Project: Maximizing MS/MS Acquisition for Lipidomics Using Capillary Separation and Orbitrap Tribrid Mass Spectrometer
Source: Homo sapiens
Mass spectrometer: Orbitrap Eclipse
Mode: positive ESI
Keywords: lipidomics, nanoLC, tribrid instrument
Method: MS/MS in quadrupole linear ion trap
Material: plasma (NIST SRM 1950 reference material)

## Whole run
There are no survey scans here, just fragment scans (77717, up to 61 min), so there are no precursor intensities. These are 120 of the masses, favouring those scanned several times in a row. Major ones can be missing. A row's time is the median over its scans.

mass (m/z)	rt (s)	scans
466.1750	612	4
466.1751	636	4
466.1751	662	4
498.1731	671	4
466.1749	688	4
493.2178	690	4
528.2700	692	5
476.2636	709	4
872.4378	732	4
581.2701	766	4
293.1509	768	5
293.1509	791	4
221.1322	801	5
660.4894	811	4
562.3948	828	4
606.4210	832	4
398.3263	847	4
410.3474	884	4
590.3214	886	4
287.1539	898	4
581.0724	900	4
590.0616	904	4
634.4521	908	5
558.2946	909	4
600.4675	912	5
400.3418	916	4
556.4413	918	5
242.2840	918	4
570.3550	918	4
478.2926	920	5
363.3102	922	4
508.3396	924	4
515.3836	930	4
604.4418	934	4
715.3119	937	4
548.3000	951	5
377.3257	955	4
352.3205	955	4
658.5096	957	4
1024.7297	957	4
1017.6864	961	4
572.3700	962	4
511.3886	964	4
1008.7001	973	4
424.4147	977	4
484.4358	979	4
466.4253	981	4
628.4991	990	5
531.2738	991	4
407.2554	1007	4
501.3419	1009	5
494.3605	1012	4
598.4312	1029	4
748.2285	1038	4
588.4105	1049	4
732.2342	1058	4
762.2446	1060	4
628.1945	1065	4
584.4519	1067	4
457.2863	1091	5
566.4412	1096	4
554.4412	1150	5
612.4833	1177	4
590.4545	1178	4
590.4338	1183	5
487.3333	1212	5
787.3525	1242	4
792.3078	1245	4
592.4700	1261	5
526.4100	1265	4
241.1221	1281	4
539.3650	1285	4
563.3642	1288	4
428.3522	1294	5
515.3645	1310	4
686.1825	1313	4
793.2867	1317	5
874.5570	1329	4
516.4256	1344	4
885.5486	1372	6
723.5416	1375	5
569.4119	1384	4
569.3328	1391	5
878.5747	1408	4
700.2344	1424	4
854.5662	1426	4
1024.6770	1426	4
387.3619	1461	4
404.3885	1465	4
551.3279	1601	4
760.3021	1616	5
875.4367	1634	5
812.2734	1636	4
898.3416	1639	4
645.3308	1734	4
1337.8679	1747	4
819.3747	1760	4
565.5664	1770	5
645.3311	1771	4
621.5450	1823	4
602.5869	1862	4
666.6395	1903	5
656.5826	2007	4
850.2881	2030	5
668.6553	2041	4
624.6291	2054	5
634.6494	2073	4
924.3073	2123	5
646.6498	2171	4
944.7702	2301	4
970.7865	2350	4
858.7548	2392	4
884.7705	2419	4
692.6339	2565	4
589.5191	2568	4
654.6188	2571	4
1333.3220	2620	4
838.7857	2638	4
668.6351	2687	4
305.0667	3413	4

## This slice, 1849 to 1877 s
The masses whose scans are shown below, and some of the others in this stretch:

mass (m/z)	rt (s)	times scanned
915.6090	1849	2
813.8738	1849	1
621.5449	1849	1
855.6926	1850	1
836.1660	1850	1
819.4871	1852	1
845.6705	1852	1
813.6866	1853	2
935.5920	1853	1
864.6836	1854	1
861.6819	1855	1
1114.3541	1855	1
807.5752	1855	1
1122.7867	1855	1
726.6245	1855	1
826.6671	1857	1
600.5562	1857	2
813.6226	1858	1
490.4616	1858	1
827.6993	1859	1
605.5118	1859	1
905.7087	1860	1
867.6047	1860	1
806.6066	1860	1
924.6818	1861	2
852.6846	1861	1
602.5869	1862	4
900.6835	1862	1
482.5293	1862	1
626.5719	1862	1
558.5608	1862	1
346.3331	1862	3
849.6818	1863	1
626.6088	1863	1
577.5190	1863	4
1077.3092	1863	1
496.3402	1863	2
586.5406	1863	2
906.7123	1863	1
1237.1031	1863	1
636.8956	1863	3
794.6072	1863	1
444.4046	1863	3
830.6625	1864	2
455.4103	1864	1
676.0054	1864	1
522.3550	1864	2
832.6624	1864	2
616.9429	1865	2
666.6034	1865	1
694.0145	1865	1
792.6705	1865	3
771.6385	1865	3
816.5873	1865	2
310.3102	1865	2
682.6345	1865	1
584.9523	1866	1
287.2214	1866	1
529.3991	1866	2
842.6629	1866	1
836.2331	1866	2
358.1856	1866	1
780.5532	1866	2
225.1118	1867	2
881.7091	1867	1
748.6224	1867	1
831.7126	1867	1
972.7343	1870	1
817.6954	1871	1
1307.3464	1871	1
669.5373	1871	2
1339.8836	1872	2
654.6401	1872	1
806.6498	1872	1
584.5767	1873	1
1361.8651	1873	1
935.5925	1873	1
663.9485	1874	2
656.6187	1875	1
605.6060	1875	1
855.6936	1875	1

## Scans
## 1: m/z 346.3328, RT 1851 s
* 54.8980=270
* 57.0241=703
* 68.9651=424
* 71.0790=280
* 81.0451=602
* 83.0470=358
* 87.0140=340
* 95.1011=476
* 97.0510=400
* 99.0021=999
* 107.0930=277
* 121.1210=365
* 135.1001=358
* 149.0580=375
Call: No formula scored well. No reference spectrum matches.

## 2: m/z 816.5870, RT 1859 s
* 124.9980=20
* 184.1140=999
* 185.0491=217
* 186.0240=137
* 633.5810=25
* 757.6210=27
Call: Ion formula probably C46H84NNaO7P+. Another ion of the same compound would help confirm this. Much of the strong signal is not assigned to this ion.

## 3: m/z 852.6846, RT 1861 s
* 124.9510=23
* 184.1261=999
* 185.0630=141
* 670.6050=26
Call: Ion formula probably C50H95NO7P+.

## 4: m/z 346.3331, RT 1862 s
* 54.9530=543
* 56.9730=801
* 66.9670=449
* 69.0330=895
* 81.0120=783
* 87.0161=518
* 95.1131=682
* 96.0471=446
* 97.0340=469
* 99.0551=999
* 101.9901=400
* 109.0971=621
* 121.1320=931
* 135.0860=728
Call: No formula scored well. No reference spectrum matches.

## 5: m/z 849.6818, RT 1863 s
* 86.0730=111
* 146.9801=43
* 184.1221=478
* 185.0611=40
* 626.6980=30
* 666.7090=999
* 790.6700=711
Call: Likely the lipid SM 43:2;O2 (C48H95N2O6P, [M+Na]+). This scan alone may not settle the call. Estimated probability 0.88.
Annotated peaks: 790.6700 = C48H91N2O4P+•; 666.7090 = C44H92NO2+

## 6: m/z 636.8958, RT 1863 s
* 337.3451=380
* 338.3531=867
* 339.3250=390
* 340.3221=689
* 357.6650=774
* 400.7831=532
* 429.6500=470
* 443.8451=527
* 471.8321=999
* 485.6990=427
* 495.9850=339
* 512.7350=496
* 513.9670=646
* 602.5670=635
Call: Likely inorganic or metal-containing ion. Estimated probability 0.65.

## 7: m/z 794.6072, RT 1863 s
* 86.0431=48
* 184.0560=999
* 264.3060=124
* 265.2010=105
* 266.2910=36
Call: Ion formula probably C46H85NO7P+. This scan alone may not settle the call.

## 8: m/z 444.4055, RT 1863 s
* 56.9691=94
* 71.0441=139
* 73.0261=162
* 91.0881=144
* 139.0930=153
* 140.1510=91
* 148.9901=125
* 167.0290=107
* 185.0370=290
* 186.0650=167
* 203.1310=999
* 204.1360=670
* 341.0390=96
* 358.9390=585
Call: Ion formula probably C26H54NO4+.

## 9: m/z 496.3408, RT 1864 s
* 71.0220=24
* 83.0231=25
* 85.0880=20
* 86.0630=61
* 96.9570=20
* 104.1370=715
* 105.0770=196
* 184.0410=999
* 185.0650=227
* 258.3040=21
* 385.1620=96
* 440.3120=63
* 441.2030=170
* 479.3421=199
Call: Ion formula probably C24H51NO7P+. This scan alone may not settle the call.

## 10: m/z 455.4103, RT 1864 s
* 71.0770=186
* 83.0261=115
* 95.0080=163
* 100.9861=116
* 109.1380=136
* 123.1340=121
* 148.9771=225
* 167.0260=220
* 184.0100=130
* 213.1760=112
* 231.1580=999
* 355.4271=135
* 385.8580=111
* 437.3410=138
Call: Ion formula probably C28H55O4+.

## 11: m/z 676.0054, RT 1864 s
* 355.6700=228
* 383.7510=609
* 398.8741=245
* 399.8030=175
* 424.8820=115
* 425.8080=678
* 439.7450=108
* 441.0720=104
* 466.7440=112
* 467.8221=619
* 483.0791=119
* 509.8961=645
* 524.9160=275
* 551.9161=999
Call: Likely inorganic or metal-containing ion. Estimated probability 0.65.

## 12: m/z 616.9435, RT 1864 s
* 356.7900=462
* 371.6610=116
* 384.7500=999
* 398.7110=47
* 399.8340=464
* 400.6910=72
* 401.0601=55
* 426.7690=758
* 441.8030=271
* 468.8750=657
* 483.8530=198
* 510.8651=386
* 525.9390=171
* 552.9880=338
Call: Likely inorganic or metal-containing ion. Estimated probability 0.65.

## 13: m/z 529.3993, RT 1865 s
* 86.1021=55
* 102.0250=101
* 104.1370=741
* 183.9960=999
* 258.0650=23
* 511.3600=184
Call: Ion formula probably C32H53N2O4+. This scan alone may not settle the call. Much of the strong signal is not assigned to this ion.

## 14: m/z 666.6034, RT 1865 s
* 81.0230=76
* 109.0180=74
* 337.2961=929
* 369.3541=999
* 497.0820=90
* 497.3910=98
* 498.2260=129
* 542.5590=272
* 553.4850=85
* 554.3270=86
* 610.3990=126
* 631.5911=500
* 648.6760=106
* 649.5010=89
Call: Ion formula probably C41H80NO5+.

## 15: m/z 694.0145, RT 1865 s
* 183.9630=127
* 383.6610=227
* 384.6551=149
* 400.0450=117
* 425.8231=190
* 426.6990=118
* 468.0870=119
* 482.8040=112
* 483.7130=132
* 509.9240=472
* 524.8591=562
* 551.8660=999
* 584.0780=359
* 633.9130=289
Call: Likely inorganic or metal-containing ion. Estimated probability 0.65.

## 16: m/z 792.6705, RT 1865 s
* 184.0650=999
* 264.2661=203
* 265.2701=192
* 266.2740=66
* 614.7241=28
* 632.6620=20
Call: Ion formula probably C48H90NO7+. Much of the strong signal is not assigned to this ion.

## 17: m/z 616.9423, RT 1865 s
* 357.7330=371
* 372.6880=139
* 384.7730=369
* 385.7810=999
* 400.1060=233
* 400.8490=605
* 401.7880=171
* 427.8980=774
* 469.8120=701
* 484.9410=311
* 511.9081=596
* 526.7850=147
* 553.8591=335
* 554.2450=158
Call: Likely inorganic or metal-containing ion. Estimated probability 0.65.

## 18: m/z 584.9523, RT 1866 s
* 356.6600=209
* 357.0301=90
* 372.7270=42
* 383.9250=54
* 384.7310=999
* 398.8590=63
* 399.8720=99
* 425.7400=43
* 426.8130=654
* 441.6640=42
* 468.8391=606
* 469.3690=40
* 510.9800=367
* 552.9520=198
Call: Likely inorganic or metal-containing ion. Estimated probability 0.65.

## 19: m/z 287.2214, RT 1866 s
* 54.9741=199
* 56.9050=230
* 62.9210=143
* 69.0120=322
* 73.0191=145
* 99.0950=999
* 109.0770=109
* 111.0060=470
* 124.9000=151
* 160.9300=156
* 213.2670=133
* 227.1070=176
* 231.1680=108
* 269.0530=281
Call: No formula scored well. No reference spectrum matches.

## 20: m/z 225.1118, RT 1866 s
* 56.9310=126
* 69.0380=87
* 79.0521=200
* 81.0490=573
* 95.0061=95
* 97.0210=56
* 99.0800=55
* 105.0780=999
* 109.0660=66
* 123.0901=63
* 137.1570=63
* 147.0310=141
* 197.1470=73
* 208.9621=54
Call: The ion is C12H17O4+. This scan alone may not settle the call.

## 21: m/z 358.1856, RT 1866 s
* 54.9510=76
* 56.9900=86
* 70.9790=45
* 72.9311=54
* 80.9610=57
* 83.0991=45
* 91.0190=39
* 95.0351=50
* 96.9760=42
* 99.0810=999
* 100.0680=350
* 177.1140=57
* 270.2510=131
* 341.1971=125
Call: Ion formula probably C17H28NO7+. This scan alone may not settle the call. Estimated probability 0.77.
Annotated peaks: 99.0810 = C6H11O+

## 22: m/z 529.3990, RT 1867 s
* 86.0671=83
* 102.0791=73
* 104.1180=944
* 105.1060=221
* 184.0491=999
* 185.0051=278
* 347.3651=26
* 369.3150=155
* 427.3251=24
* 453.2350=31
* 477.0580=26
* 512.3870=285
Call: Ion formula probably C32H53N2O4+. This scan alone may not settle the call. Much of the strong signal is not assigned to this ion.

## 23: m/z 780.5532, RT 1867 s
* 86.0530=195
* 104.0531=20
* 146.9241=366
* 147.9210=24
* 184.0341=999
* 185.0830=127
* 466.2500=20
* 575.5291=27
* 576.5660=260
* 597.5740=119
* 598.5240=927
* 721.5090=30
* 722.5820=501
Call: Likely the lipid PC 34:2 (C42H80NO8P, [M+Na]+). Another ion of the same compound would help confirm this. Estimated probability 0.78.
Annotated peaks: 576.5660 = C36H75NNaO2+; 185.0830 = C12H11NO+•

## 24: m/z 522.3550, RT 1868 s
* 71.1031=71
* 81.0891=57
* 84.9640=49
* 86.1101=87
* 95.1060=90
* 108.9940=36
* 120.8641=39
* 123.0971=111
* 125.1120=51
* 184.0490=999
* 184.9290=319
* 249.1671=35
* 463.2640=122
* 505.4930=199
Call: Ion formula probably C26H53NO7P+. This scan alone may not settle the call. Estimated probability 0.77.

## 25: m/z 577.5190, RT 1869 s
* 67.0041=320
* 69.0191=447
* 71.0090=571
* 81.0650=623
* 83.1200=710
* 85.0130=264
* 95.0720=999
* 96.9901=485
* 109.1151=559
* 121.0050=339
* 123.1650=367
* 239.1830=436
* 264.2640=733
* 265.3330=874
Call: Ion formula probably C37H69O4+. This scan alone may not settle the call.

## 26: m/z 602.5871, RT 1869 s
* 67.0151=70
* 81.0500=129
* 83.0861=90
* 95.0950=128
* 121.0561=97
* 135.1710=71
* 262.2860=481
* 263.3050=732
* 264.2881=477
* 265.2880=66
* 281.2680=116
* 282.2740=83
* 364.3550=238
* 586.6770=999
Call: The ion is C40H76NO2+. This scan alone may not settle the call. Much of the strong signal is not assigned to this ion.

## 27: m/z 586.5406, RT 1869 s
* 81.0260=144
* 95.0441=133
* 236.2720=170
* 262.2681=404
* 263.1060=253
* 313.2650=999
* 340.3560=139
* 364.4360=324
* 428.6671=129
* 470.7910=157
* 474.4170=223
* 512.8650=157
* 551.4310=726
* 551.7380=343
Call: Ion formula probably C35H72NO5+.

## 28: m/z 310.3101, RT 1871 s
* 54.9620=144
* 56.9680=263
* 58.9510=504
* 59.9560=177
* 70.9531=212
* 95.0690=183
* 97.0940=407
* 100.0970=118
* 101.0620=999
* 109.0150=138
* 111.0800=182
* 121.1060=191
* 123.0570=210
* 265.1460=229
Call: No formula scored well. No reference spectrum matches.

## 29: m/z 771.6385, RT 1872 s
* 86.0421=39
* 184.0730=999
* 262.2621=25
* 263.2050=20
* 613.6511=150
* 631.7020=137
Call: Level 3: SM 39:2;O2 | C44H87N2O6P | [M+H]+.
Annotated peaks: 184.0730 = C5H15NO4P+

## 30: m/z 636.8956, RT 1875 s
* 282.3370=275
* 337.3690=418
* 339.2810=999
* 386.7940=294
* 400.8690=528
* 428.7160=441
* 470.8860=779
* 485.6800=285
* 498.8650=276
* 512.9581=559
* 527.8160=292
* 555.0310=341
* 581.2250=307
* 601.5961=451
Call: Likely inorganic or metal-containing ion. Estimated probability 0.65.

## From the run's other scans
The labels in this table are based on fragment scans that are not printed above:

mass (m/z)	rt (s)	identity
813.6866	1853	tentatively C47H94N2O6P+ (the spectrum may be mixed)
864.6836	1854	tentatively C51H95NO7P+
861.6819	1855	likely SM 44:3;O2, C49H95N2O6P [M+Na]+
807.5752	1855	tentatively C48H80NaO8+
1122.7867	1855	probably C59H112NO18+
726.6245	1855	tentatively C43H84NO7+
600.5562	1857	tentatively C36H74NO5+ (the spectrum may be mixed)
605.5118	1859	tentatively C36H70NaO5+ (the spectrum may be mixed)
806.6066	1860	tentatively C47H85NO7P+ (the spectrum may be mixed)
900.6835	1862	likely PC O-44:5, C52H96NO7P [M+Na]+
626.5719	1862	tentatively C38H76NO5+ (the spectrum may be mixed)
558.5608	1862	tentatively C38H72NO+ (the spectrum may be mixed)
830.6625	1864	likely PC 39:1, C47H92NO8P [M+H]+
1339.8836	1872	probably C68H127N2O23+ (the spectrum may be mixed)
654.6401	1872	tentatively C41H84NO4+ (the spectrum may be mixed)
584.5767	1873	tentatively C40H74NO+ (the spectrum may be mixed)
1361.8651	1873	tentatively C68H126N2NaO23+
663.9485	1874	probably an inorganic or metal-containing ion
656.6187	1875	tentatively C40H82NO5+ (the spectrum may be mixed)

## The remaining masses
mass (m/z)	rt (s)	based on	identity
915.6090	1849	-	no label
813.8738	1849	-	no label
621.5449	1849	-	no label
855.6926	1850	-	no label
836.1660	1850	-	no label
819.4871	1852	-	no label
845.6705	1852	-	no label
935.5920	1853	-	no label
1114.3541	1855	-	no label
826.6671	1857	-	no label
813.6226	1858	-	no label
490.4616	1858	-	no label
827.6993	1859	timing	probably [M+H]+ of the molecule that gives 849.6818 (likely SM 43:2;O2)
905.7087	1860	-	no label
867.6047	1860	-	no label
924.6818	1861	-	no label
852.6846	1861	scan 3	tentatively C50H95NO7P+
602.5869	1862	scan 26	probably C40H76NO2+ (the spectrum may be mixed)
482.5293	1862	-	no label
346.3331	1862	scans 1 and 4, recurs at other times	no label (perhaps background, or a peak's tail)
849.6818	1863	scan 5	likely SM 43:2;O2, C48H95N2O6P [M+Na]+
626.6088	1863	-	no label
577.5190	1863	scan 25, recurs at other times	tentatively C37H69O4+ (perhaps background, or a peak's tail)
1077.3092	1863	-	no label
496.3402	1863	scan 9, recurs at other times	tentatively C24H51NO7P+ (perhaps background, or a peak's tail)
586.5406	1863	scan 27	tentatively C35H72NO5+
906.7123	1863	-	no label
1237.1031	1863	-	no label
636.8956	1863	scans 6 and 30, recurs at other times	probably an inorganic or metal-containing ion (perhaps background, or a peak's tail)
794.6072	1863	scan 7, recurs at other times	tentatively C46H85NO7P+ (perhaps background, or a peak's tail)
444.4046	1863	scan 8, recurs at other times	tentatively C26H54NO4+ (perhaps background, or a peak's tail)
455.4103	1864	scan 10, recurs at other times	tentatively C28H55O4+ (perhaps background, or a peak's tail)
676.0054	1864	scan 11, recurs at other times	probably an inorganic or metal-containing ion (perhaps background, or a peak's tail)
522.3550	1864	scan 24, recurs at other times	tentatively C26H53NO7P+ (perhaps background, or a peak's tail)
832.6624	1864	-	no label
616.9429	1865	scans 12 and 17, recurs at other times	probably an inorganic or metal-containing ion (perhaps background, or a peak's tail)
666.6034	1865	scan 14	tentatively C41H80NO5+
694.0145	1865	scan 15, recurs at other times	probably an inorganic or metal-containing ion (perhaps background, or a peak's tail)
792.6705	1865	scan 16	tentatively C48H90NO7+ (the spectrum may be mixed)
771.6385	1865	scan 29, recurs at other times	SM 39:2;O2, C44H87N2O6P [M+H]+ (perhaps background, or a peak's tail)
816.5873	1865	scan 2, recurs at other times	tentatively C46H84NNaO7P+ (the spectrum may be mixed) (perhaps background, or a peak's tail)
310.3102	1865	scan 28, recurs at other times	no label (perhaps background, or a peak's tail)
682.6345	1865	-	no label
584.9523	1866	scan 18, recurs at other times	probably an inorganic or metal-containing ion (perhaps background, or a peak's tail)
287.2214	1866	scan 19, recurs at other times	no label (perhaps background, or a peak's tail)
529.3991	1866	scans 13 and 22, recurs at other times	tentatively C32H53N2O4+ (the spectrum may be mixed) (perhaps background, or a peak's tail)
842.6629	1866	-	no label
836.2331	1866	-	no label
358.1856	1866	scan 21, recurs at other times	tentatively C17H28NO7+ (perhaps background, or a peak's tail)
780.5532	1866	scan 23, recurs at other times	likely PC 34:2, C42H80NO8P [M+Na]+ (perhaps background, or a peak's tail)
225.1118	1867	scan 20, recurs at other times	probably C12H17O4+ (perhaps background, or a peak's tail)
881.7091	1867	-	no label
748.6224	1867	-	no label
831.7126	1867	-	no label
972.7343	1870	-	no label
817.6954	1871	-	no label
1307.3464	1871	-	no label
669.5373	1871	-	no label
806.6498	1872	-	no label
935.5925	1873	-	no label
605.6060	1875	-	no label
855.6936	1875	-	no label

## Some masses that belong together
- At 1863 s, 2 masses probably come from one molecule, likely SM 43:2;O2 (C48H95N2O6P): 849.6818 [M+Na]+ and 827.6993 [M+H]+.